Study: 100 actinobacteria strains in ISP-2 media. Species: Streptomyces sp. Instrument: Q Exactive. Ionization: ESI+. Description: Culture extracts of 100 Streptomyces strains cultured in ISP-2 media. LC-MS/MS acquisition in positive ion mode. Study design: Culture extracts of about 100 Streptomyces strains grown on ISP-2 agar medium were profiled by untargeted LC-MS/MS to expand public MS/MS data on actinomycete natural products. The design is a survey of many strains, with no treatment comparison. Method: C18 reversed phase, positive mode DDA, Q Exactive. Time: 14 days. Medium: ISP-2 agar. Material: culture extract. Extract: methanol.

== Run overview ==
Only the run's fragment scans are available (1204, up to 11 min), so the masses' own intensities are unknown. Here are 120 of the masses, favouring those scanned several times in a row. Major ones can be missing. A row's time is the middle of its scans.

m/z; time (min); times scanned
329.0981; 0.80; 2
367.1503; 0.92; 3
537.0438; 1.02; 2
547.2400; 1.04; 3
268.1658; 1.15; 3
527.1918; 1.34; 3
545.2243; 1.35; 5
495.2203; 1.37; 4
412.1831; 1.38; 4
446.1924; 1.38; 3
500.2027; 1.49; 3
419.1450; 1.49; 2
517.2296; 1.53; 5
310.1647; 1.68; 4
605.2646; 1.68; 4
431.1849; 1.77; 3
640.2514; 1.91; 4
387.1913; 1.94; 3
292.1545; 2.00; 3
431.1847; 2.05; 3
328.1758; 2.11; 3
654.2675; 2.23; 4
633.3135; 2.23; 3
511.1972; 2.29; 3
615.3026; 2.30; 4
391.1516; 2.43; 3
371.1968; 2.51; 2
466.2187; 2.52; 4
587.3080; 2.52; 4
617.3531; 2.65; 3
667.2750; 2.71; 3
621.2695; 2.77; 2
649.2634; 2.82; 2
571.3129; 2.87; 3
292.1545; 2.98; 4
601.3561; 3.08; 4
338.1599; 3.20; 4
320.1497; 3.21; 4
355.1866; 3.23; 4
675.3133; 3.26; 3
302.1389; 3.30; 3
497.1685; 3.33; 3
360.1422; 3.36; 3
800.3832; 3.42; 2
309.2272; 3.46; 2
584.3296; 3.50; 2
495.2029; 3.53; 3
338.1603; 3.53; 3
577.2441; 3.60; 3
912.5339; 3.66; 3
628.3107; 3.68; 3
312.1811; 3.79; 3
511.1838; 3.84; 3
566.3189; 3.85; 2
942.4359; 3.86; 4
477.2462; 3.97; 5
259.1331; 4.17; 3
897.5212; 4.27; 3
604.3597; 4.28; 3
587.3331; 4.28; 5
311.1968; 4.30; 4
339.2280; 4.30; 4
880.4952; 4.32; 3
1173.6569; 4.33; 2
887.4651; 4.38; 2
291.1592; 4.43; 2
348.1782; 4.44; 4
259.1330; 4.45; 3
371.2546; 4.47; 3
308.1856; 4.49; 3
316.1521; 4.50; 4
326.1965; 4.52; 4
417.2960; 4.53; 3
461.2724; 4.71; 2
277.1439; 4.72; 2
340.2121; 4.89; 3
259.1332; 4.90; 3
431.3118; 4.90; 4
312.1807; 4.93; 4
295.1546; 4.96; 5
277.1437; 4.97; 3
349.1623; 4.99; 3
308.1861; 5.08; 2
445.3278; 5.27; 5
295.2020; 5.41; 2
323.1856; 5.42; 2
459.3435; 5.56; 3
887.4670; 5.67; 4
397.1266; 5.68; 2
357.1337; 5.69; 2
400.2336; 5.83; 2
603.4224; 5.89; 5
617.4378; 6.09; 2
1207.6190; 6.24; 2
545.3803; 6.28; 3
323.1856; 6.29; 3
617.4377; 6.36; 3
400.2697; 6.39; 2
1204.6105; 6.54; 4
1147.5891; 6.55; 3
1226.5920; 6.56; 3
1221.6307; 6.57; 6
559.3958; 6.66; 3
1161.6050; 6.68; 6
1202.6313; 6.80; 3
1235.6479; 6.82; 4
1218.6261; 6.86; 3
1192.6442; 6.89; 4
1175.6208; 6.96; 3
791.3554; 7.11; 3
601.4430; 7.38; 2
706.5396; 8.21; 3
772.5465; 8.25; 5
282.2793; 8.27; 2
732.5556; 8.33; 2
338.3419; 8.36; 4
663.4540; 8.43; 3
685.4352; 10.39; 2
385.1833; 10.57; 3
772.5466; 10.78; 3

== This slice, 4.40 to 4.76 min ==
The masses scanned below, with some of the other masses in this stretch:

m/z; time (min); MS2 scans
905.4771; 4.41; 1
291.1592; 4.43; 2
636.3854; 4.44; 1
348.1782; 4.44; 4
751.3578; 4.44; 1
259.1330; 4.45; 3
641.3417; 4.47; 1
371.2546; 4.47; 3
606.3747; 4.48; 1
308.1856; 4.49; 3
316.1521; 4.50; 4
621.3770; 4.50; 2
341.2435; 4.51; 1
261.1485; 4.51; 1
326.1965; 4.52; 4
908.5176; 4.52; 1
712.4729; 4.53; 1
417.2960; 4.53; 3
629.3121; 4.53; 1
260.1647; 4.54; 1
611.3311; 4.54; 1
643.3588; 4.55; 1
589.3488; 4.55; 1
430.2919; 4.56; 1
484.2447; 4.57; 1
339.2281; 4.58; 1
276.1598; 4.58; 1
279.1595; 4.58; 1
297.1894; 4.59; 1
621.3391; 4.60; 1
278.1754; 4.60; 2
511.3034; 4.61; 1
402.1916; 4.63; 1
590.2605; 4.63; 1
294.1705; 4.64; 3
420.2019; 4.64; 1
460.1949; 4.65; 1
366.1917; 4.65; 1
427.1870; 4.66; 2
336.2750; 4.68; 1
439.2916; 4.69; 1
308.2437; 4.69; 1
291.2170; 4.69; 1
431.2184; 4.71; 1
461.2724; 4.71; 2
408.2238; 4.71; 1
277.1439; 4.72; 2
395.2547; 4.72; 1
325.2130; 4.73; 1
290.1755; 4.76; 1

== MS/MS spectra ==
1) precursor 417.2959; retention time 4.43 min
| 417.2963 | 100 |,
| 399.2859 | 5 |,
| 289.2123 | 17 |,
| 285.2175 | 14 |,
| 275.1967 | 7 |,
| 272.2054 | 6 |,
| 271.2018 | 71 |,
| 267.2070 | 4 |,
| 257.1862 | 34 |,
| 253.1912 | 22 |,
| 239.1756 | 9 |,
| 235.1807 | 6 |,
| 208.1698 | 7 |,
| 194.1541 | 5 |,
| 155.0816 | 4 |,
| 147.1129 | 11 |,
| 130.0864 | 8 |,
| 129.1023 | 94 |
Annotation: Likely formula C21H40N2O6 ([M+H]+, ion C21H41N2O6+). (p = 0.99). Class: Carboxylic acids and derivatives.
Assigned peaks:
- 129.1023 C6H13N2O+
- 130.0864 C6H12NO2+
- 147.1129 C6H15N2O2+
- 155.0816 C7H11N2O2+
- 194.1541 C12H20NO+
- 208.1698 C13H22NO+
- 239.1756 C13H23N2O2+
- 253.1912 C14H25N2O2+
- 257.1862 C13H25N2O3+
- 267.2070 C15H27N2O2+
- 271.2018 C14H27N2O3+
- 275.1967 C13H27N2O4+
- 285.2175 C15H29N2O3+
- 289.2123 C14H29N2O4+
- 399.2859 C21H39N2O5+
- 417.2963 C21H41N2O6+ precursor

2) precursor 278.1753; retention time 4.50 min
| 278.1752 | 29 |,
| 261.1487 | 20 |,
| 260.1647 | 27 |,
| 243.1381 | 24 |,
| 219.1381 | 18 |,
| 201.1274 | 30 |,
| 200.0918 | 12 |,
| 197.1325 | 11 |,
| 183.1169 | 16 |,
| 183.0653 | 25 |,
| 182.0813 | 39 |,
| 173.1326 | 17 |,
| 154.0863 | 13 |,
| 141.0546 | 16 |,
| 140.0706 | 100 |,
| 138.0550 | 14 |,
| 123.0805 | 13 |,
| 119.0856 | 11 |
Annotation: The ion is C16H24NO3+. (p = 1.00).
Assigned peaks:
- 119.0856 C9H11+
- 123.0805 C8H11O+
- 138.0550 C7H8NO2+
- 140.0706 C7H10NO2+
- 141.0546 C7H9O3+
- 154.0863 C8H12NO2+
- 173.1326 C13H17+
- 182.0813 C9H12NO3+
- 183.1169 C14H15+
- 197.1325 C15H17+
- 201.1274 C14H17O+
- 219.1381 C14H19O2+
- 243.1381 C16H19O2+
- 260.1647 C16H22NO2+
- 261.1487 C16H21O3+
- 278.1752 C16H24NO3+ precursor

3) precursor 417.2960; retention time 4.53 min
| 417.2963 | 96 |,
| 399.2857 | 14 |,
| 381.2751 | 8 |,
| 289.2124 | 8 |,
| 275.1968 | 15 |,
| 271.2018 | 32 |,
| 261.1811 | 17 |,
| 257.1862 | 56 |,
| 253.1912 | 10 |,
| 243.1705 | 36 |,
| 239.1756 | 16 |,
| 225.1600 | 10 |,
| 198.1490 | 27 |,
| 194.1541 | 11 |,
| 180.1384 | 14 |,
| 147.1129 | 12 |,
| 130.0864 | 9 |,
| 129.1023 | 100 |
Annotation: The ion is C21H41N2O6+. (p = 1.00). Class: Carboxylic acids and derivatives.
Assigned peaks:
- 129.1023 C6H13N2O+
- 130.0864 C6H12NO2+
- 147.1129 C6H15N2O2+
- 180.1384 C11H18NO+
- 194.1541 C12H20NO+
- 198.1490 C11H20NO2+
- 225.1600 C12H21N2O2+
- 239.1756 C13H23N2O2+
- 243.1705 C12H23N2O3+
- 253.1912 C14H25N2O2+
- 257.1862 C13H25N2O3+
- 261.1811 C12H25N2O4+
- 271.2018 C14H27N2O3+
- 275.1968 C13H27N2O4+
- 289.2124 C14H29N2O4+
- 381.2751 C21H37N2O4+
- 399.2857 C21H39N2O5+
- 417.2963 C21H41N2O6+ precursor

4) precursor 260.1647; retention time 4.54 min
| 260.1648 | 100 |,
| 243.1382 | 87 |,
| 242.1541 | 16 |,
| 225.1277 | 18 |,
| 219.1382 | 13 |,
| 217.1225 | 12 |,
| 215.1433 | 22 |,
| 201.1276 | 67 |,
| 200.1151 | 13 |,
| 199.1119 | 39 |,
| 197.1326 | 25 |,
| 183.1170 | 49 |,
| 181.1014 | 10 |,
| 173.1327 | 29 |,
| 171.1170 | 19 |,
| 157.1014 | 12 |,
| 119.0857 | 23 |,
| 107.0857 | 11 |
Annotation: The ion is C16H22NO2+. (p = 0.99).
Assigned peaks:
- 107.0857 C8H11+
- 119.0857 C9H11+
- 157.1014 C12H13+
- 171.1170 C13H15+
- 173.1327 C13H17+
- 181.1014 C14H13+
- 183.1170 C14H15+
- 197.1326 C15H17+
- 199.1119 C14H15O+
- 201.1276 C14H17O+
- 215.1433 C15H19O+
- 217.1225 C14H17O2+
- 219.1382 C14H19O2+
- 225.1277 C16H17O+
- 242.1541 C16H20NO+
- 243.1382 C16H19O2+
- 260.1648 C16H22NO2+ precursor

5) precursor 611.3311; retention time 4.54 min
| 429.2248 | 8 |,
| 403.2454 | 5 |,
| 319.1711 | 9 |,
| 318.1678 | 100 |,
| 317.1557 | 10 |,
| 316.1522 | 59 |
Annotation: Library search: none. Tentative formulas, best first: C34H47N2O8+ 0.22.

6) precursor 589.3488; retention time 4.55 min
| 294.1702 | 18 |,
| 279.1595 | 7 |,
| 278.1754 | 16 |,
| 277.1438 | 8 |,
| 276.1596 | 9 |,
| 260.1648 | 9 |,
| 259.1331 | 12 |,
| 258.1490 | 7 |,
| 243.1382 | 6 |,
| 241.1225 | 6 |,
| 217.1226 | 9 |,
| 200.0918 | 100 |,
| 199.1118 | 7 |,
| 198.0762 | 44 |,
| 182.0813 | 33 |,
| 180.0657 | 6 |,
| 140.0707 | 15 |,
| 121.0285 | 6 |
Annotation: Ion formula probably C32H49N2O8+. (p = 0.52).
Assigned peaks:
- 121.0285 C7H5O2+
- 140.0707 C7H10NO2+
- 180.0657 C9H10NO3+
- 182.0813 C9H12NO3+
- 198.0762 C9H12NO4+
- 199.1118 C14H15O+
- 200.0918 C9H14NO4+
- 217.1226 C14H17O2+
- 241.1225 C16H17O2+
- 243.1382 C16H19O2+
- 258.1490 C16H20NO2+
- 259.1331 C16H19O3+
- 260.1648 C16H22NO2+
- 276.1596 C16H22NO3+
- 277.1438 C16H21O4+
- 278.1754 C16H24NO3+
- 279.1595 C16H23O4+
- 294.1702 C16H24NO4+

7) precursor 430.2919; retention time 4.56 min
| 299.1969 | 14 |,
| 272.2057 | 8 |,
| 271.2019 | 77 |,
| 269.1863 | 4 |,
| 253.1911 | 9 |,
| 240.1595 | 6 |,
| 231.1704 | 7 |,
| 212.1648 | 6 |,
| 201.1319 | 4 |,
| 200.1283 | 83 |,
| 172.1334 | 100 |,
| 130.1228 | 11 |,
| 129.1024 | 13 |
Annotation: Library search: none. Tentative formulas, best first: C21H40N3O6+ 0.49.

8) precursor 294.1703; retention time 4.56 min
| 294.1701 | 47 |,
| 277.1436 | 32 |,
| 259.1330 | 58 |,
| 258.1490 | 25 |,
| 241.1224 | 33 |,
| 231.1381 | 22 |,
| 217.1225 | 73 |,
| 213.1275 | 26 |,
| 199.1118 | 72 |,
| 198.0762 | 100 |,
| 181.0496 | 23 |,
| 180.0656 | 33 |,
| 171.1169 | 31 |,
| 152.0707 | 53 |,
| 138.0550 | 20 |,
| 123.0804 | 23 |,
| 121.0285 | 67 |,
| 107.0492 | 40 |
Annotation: The ion is C16H24NO4+. (p = 1.00).
Assigned peaks:
- 107.0492 C7H7O+
- 121.0285 C7H5O2+
- 123.0804 C8H11O+
- 138.0550 C7H8NO2+
- 152.0707 C8H10NO2+
- 171.1169 C13H15+
- 180.0656 C9H10NO3+
- 181.0496 C9H9O4+
- 198.0762 C9H12NO4+
- 199.1118 C14H15O+
- 213.1275 C15H17O+
- 217.1225 C14H17O2+
- 231.1381 C15H19O2+
- 241.1224 C16H17O2+
- 258.1490 C16H20NO2+
- 259.1330 C16H19O3+
- 277.1436 C16H21O4+
- 294.1701 C16H24NO4+ precursor

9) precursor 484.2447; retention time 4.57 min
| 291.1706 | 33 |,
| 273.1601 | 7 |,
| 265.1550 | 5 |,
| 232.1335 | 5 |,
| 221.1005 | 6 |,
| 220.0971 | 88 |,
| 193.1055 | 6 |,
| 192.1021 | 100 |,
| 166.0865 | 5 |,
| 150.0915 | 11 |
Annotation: Likely formula C26H33N3O6 ([M+H]+, ion C26H34N3O6+). (p = 0.99).
Assigned peaks:
- 150.0915 C9H12NO+
- 166.0865 C9H12NO2+
- 192.1021 C11H14NO2+
- 220.0971 C12H14NO3+
- 232.1335 C14H18NO2+
- 265.1550 C14H21N2O3+
- 273.1601 C16H21N2O2+
- 291.1706 C16H23N2O3+

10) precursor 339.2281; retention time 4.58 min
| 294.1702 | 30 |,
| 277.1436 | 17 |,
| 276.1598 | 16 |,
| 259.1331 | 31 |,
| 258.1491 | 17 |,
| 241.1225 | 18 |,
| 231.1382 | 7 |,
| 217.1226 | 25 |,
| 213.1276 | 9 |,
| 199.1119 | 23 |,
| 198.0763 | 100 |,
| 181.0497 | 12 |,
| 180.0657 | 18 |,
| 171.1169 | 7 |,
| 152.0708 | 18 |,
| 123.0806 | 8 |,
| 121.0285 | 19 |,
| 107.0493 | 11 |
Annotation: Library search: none. Formula: undetermined. Neutral losses: C2H7N to 294.1702. Fragments with one fitting formula: 171.1169 C13H15+, 152.0708 C8H10NO2+, 123.0806 C8H11O+, 107.0493 C7H7O+.

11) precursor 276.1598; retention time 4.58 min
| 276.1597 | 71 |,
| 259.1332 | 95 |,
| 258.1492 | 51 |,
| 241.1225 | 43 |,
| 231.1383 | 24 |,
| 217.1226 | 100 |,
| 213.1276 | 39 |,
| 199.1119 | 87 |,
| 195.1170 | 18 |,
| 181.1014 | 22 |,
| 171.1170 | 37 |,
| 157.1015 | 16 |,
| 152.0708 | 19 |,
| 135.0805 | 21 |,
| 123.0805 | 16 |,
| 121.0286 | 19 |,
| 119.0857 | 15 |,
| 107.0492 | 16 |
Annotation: The ion is C16H22NO3+. (p = 1.00).
Assigned peaks:
- 107.0492 C7H7O+
- 119.0857 C9H11+
- 121.0286 C7H5O2+
- 123.0805 C8H11O+
- 135.0805 C9H11O+
- 152.0708 C8H10NO2+
- 157.1015 C12H13+
- 171.1170 C13H15+
- 181.1014 C14H13+
- 195.1170 C15H15+
- 199.1119 C14H15O+
- 213.1276 C15H17O+
- 217.1226 C14H17O2+
- 231.1383 C15H19O2+
- 241.1225 C16H17O2+
- 258.1492 C16H20NO2+
- 259.1332 C16H19O3+
- 276.1597 C16H22NO3+ precursor

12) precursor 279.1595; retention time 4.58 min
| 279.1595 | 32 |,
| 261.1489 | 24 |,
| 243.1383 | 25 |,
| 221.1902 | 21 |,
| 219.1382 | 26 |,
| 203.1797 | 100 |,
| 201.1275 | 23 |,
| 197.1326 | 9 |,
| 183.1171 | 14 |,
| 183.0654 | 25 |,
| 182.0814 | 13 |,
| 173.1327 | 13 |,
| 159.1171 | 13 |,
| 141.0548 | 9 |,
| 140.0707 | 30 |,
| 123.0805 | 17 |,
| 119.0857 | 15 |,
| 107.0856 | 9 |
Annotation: Likely formula C16H22O4 ([M+H]+, ion C16H23O4+). (p = 0.83).
Assigned peaks:
- 107.0856 C8H11+
- 119.0857 C9H11+
- 123.0805 C8H11O+
- 141.0548 C7H9O3+
- 159.1171 C12H15+
- 173.1327 C13H17+
- 183.0654 C9H11O4+
- 183.1171 C14H15+
- 197.1326 C15H17+
- 201.1275 C14H17O+
- 219.1382 C14H19O2+
- 243.1383 C16H19O2+
- 261.1489 C16H21O3+
- 279.1595 C16H23O4+ precursor

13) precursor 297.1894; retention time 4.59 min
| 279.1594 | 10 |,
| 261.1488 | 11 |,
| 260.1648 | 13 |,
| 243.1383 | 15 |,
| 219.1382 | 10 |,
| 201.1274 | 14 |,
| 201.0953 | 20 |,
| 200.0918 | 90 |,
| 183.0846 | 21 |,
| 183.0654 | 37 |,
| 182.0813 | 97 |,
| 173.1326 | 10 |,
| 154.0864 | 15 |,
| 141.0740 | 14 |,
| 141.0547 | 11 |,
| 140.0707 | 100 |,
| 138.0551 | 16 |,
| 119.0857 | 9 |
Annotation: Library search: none. Tentative formulas, best first: C12H26N4NaO3+ 0.17. Fragments with one fitting formula: 119.0857 C9H11+.

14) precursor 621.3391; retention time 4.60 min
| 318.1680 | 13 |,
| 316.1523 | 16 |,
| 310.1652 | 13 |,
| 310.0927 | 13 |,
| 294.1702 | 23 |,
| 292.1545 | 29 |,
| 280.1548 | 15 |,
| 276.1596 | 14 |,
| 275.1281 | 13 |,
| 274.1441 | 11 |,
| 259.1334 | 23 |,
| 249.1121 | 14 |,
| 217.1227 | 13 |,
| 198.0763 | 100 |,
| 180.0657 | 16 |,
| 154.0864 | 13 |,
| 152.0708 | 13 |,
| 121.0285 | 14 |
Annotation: Ion formula probably C32H49N2O10+. (p = 0.57).
Assigned peaks:
- 121.0285 C7H5O2+
- 152.0708 C8H10NO2+
- 154.0864 C8H12NO2+
- 180.0657 C9H10NO3+
- 198.0763 C9H12NO4+
- 217.1227 C14H17O2+
- 249.1121 C14H17O4+
- 259.1334 C16H19O3+
- 274.1441 C16H20NO3+
- 275.1281 C16H19O4+
- 276.1596 C16H22NO3+
- 280.1548 C15H22NO4+
- 292.1545 C16H22NO4+
- 294.1702 C16H24NO4+
- 310.0927 C14H16NO7+
- 310.1652 C16H24NO5+
- 316.1523 C15H24O7+•

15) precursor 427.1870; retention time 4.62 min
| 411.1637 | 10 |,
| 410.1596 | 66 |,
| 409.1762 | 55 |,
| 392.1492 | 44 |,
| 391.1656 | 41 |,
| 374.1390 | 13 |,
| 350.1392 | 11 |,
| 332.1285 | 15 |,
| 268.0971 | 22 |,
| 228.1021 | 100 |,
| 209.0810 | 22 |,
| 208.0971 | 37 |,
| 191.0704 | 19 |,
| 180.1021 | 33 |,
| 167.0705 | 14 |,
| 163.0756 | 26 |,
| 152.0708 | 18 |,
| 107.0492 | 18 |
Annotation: Likely formula C23H26N2O6 ([M+H]+, ion C23H27N2O6+). (p = 0.86).
Assigned peaks:
- 107.0492 C7H7O+
- 152.0708 C8H10NO2+
- 163.0756 C10H11O2+
- 167.0705 C9H11O3+
- 180.1021 C10H14NO2+
- 191.0704 C11H11O3+
- 208.0971 C11H14NO3+
- 209.0810 C11H13O4+
- 228.1021 C14H14NO2+
- 268.0971 C16H14NO3+
- 332.1285 C21H18NO3+
- 350.1392 C21H20NO4+
- 374.1390 C23H20NO4+
- 391.1656 C23H23N2O4+
- 392.1492 C23H22NO5+
- 409.1762 C23H25N2O5+
- 410.1596 C23H24NO6+

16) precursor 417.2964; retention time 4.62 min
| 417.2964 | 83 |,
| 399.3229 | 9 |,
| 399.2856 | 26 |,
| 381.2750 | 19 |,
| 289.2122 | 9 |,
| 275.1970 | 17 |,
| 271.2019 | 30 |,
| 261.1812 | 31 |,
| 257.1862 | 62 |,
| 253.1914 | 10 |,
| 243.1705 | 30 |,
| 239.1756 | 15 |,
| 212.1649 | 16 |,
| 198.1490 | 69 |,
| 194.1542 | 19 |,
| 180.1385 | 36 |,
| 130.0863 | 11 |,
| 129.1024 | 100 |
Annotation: Likely formula C21H40N2O6 ([M+H]+, ion C21H41N2O6+). (p = 0.98). Class: Carboxylic acids and derivatives.
Assigned peaks:
- 129.1024 C6H13N2O+
- 130.0863 C6H12NO2+
- 180.1385 C11H18NO+
- 194.1542 C12H20NO+
- 198.1490 C11H20NO2+
- 212.1649 C12H22NO2+
- 239.1756 C13H23N2O2+
- 243.1705 C12H23N2O3+
- 253.1914 C14H25N2O2+
- 257.1862 C13H25N2O3+
- 261.1812 C12H25N2O4+
- 271.2019 C14H27N2O3+
- 275.1970 C13H27N2O4+
- 289.2122 C14H29N2O4+
- 381.2750 C21H37N2O4+
- 399.2856 C21H39N2O5+
- 417.2964 C21H41N2O6+ precursor

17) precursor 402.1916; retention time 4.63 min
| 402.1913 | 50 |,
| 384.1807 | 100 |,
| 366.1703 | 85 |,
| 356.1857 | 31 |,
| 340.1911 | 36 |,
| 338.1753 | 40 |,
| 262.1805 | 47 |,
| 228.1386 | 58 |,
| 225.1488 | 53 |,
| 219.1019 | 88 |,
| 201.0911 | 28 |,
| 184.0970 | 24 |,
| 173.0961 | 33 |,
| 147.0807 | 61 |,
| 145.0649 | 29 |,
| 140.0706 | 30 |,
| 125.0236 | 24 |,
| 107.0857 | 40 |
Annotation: The ion is C22H28NO6+. (p = 0.99).
Assigned peaks:
- 107.0857 C8H11+
- 125.0236 C6H5O3+
- 140.0706 C7H10NO2+
- 145.0649 C10H9O+
- 147.0807 C10H11O+
- 173.0961 C12H13O+
- 184.0970 C9H14NO3+
- 201.0911 C13H13O2+
- 219.1019 C13H15O3+
- 225.1488 C13H21O3+
- 228.1386 C15H18NO+
- 262.1805 C16H24NO2+
- 338.1753 C21H24NO3+
- 340.1911 C21H26NO3+
- 356.1857 C21H26NO4+
- 366.1703 C22H24NO4+
- 384.1807 C22H26NO5+
- 402.1913 C22H28NO6+ precursor

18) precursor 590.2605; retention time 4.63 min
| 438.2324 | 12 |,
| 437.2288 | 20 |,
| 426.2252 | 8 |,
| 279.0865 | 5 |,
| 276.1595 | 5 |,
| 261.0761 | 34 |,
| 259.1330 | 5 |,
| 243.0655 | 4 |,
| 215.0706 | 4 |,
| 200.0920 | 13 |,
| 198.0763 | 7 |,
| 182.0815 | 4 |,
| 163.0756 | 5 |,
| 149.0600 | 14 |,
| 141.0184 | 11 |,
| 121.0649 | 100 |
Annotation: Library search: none. Tentative formulas, best first: C30H40NO11+ 0.52. Top candidate: [M+NH4]+ of C30H36O11. Under C30H40NO11+: peaks explained: 279.0865 C14H15O6+, 276.1595 C16H22NO3+, 261.0761 C14H13O5+, 259.1330 C16H19O3+, 243.0655 C14H11O4+, 215.0706 C13H11O3+, 200.0920 C9H14NO4+, 198.0763 C9H12NO4+, 182.0815 C9H12NO3+, 163.0756 C10H11O2+, 149.0600 C9H9O2+, 141.0184 C6H5O4+, 121.0649 C8H9O+.

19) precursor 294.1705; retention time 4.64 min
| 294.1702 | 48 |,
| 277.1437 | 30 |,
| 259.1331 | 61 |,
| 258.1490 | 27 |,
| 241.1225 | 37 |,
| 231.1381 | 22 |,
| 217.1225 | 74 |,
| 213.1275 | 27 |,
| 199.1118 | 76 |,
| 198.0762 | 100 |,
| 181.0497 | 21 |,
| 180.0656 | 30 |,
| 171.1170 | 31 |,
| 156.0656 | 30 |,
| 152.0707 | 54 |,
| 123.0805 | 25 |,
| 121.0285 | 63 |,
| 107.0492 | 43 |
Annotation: The ion is C16H24NO4+. (p = 1.00).
Assigned peaks:
- 107.0492 C7H7O+
- 121.0285 C7H5O2+
- 123.0805 C8H11O+
- 152.0707 C8H10NO2+
- 156.0656 C7H10NO3+
- 171.1170 C13H15+
- 180.0656 C9H10NO3+
- 181.0497 C9H9O4+
- 198.0762 C9H12NO4+
- 199.1118 C14H15O+
- 213.1275 C15H17O+
- 217.1225 C14H17O2+
- 231.1381 C15H19O2+
- 241.1225 C16H17O2+
- 258.1490 C16H20NO2+
- 259.1331 C16H19O3+
- 277.1437 C16H21O4+
- 294.1702 C16H24NO4+ precursor

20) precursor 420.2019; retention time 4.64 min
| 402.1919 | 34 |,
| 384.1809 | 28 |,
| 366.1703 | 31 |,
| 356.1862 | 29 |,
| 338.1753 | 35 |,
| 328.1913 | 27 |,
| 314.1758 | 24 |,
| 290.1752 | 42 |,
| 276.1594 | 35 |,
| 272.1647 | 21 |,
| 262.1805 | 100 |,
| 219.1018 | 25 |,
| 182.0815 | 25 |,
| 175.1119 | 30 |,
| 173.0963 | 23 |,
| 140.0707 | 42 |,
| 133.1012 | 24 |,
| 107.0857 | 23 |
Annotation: Likely formula C22H29NO7 ([M+H]+, ion C22H30NO7+). (p = 0.94).
Ranked candidates for C22H29NO7 [M+H]+:
- CCC1C2CN(C(=CC(=O)O)C3CC(C)C(=O)O3)CCCC2OC12C=C(C)C(=O)O2: 0.30
- CCC1C2C(=O)CCC(C3CC(C)C(=O)O3)NC(=O)CCC2OC12C=C(C)C(=O)O2: 0.23
- CCC12OC13CCCCN(C3=O)C(C1CC(C)C(=O)O1)CC(=O)C1C(C)C(=O)OC12: 0.03
- something else: 0.44
Assigned peaks:
- 107.0857 C8H11+
- 133.1012 C10H13+
- 140.0707 C7H10NO2+
- 173.0963 C12H13O+
- 175.1119 C12H15O+
- 182.0815 C9H12NO3+
- 219.1018 C13H15O3+
- 262.1805 C16H24NO2+
- 272.1647 C17H22NO2+
- 276.1594 C16H22NO3+
- 290.1752 C17H24NO3+
- 314.1758 C19H24NO3+
- 328.1913 C20H26NO3+
- 338.1753 C21H24NO3+
- 356.1862 C21H26NO4+
- 366.1703 C22H24NO4+
- 384.1809 C22H26NO5+
- 402.1919 C22H28NO6+

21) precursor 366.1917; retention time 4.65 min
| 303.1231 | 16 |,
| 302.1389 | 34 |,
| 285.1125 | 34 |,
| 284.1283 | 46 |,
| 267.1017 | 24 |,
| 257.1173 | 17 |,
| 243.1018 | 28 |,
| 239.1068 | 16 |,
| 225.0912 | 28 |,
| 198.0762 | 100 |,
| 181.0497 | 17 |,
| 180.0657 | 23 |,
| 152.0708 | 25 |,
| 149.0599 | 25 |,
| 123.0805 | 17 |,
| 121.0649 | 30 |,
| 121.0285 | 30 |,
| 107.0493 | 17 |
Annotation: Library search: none. Tentative formulas, best first: C19H28NO6+ 0.60. Under C19H28NO6+: assigned ions: 303.1231 C17H19O5+, 302.1389 C17H20NO4+, 285.1125 C17H17O4+, 284.1283 C17H18NO3+, 267.1017 C17H15O3+, 257.1173 C16H17O3+, 239.1068 C16H15O2+, 198.0762 C9H12NO4+, 181.0497 C9H9O4+, 180.0657 C9H10NO3+, 152.0708 C8H10NO2+, 149.0599 C9H9O2+, 123.0805 C8H11O+, 121.0649 C8H9O+, 121.0285 C7H5O2+, 107.0493 C7H7O+.

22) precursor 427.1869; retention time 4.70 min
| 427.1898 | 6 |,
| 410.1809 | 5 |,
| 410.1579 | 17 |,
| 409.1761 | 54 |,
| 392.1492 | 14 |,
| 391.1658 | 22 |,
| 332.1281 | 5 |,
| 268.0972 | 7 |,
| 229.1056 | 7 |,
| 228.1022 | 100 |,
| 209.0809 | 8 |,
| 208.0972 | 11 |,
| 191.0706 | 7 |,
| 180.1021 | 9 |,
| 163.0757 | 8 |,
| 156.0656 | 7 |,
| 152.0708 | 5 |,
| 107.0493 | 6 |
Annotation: Likely formula C23H26N2O6 ([M+H]+, ion C23H27N2O6+). (p = 0.85).
Assigned peaks:
- 107.0493 C7H7O+
- 152.0708 C8H10NO2+
- 156.0656 C7H10NO3+
- 163.0757 C10H11O2+
- 180.1021 C10H14NO2+
- 191.0706 C11H11O3+
- 208.0972 C11H14NO3+
- 209.0809 C11H13O4+
- 228.1022 C14H14NO2+
- 268.0972 C16H14NO3+
- 332.1281 C21H18NO3+
- 391.1658 C23H23N2O4+
- 392.1492 C23H22NO5+
- 409.1761 C23H25N2O5+
- 410.1579 C23H24NO6+
- 427.1898 C23H27N2O6+ precursor

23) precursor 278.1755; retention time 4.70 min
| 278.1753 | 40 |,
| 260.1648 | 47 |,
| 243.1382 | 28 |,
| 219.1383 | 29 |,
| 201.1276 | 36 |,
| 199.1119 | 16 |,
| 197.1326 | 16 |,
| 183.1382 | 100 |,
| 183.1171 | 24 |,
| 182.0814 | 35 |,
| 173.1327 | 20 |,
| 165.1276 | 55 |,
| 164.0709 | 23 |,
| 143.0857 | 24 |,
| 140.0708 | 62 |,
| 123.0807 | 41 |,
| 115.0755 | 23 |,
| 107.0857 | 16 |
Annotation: Likely formula C16H23NO3 ([M+H]+, ion C16H24NO3+). (p = 0.71).
Ranked candidates for C16H23NO3 [M+H]+:
- C=CC(C)=CC(C)C(=O)C=CCC1CC(=O)NC(O)C1 (in silico): 0.13
- something else: 0.87
Assigned peaks:
- 107.0857 C8H11+
- 115.0755 C6H11O2+
- 123.0807 C8H11O+
- 140.0708 C7H10NO2+
- 143.0857 C11H11+
- 164.0709 C9H10NO2+
- 165.1276 C11H17O+
- 173.1327 C13H17+
- 182.0814 C9H12NO3+
- 183.1171 C14H15+
- 183.1382 C11H19O2+
- 197.1326 C15H17+
- 199.1119 C14H15O+
- 201.1276 C14H17O+
- 219.1383 C14H19O2+
- 243.1382 C16H19O2+
- 260.1648 C16H22NO2+
- 278.1753 C16H24NO3+ precursor

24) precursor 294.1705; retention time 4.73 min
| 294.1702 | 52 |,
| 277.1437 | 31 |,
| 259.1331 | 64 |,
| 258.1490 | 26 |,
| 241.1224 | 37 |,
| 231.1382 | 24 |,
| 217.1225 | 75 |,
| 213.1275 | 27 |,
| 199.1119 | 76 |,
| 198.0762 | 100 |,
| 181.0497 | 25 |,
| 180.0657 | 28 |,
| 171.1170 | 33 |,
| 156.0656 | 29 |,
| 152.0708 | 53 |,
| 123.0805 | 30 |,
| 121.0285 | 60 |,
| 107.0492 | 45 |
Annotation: The ion is C16H24NO4+. (p = 1.00).
Assigned peaks:
- 107.0492 C7H7O+
- 121.0285 C7H5O2+
- 123.0805 C8H11O+
- 152.0708 C8H10NO2+
- 156.0656 C7H10NO3+
- 171.1170 C13H15+
- 180.0657 C9H10NO3+
- 181.0497 C9H9O4+
- 198.0762 C9H12NO4+
- 199.1119 C14H15O+
- 213.1275 C15H17O+
- 217.1225 C14H17O2+
- 231.1382 C15H19O2+
- 241.1224 C16H17O2+
- 258.1490 C16H20NO2+
- 259.1331 C16H19O3+
- 277.1437 C16H21O4+
- 294.1702 C16H24NO4+ precursor

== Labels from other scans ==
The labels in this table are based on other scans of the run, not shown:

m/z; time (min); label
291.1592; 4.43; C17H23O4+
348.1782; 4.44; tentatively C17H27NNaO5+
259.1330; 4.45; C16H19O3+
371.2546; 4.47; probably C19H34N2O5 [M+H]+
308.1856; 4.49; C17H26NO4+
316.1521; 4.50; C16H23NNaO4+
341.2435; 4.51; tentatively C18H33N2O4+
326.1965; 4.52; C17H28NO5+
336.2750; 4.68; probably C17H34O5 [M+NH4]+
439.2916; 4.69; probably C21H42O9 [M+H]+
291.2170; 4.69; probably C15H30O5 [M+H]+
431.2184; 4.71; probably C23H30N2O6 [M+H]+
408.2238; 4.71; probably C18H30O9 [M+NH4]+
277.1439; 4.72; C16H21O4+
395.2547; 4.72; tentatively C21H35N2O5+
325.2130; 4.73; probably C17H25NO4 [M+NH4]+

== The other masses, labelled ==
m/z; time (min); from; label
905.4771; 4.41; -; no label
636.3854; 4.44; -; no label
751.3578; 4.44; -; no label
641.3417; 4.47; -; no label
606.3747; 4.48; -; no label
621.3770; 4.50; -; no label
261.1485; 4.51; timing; probably [M+H-H2O]+ of the molecule that gives 279.1595 (C16H22O4)
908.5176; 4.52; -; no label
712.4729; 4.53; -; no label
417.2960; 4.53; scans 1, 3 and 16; probably C21H40N2O6 [M+H]+
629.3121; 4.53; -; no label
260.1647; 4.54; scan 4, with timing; probably [M+H-H2O]+ of the molecule that gives 278.1754 (C16H23NO3)
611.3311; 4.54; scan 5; no label
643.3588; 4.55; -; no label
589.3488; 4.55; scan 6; tentatively C32H49N2O8+
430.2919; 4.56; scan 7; no label
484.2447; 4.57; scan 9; probably C26H33N3O6 [M+H]+
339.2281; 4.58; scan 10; no label
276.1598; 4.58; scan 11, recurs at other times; C16H22NO3+ (perhaps background, or a peak's tail)
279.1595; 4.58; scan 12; probably C16H22O4 [M+H]+
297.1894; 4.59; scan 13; no label
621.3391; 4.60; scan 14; tentatively C32H49N2O10+
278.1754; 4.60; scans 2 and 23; probably C16H23NO3 [M+H]+
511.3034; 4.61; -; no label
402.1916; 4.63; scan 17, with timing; probably [M+H-H2O]+ of the molecule that gives 420.2019 (C22H29NO7)
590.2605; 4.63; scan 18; no label
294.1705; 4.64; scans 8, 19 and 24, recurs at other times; C16H24NO4+ (perhaps background, or a peak's tail)
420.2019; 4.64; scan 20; probably C22H29NO7 [M+H]+
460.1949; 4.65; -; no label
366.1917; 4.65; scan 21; no label
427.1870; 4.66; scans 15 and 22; probably C23H26N2O6 [M+H]+
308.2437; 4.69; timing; probably [M+NH4]+ of the molecule that gives 291.2170 (C15H30O5)
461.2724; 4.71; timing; probably [M+Na]+ of the molecule that gives 439.2916 (C21H42O9)
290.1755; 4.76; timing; probably [M+H-H2O]+ of the molecule that gives 325.2130 (C17H25NO4)

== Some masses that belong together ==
- At 4.58 min, 2 masses probably come from one molecule, C16H22O4: 279.1595 [M+H]+ and 261.1485 [M+H-H2O]+.
- At 4.60 min, 2 masses probably come from one molecule, C16H23NO3: 278.1754 [M+H]+ and 260.1647 [M+H-H2O]+.
- At 4.64 min, 2 masses probably come from one molecule, C22H29NO7: 420.2019 [M+H]+ and 402.1916 [M+H-H2O]+.
- At 4.69 min, 2 masses probably come from one molecule, C21H42O9: 439.2916 [M+H]+ and 461.2724 [M+Na]+.
- At 4.69 min, 2 masses probably come from one molecule, C15H30O5: 291.2170 [M+H]+ and 308.2437 [M+NH4]+.
- At 4.73 min, 2 masses probably come from one molecule, C17H25NO4: 325.2130 [M+NH4]+ and 290.1755 [M+H-H2O]+.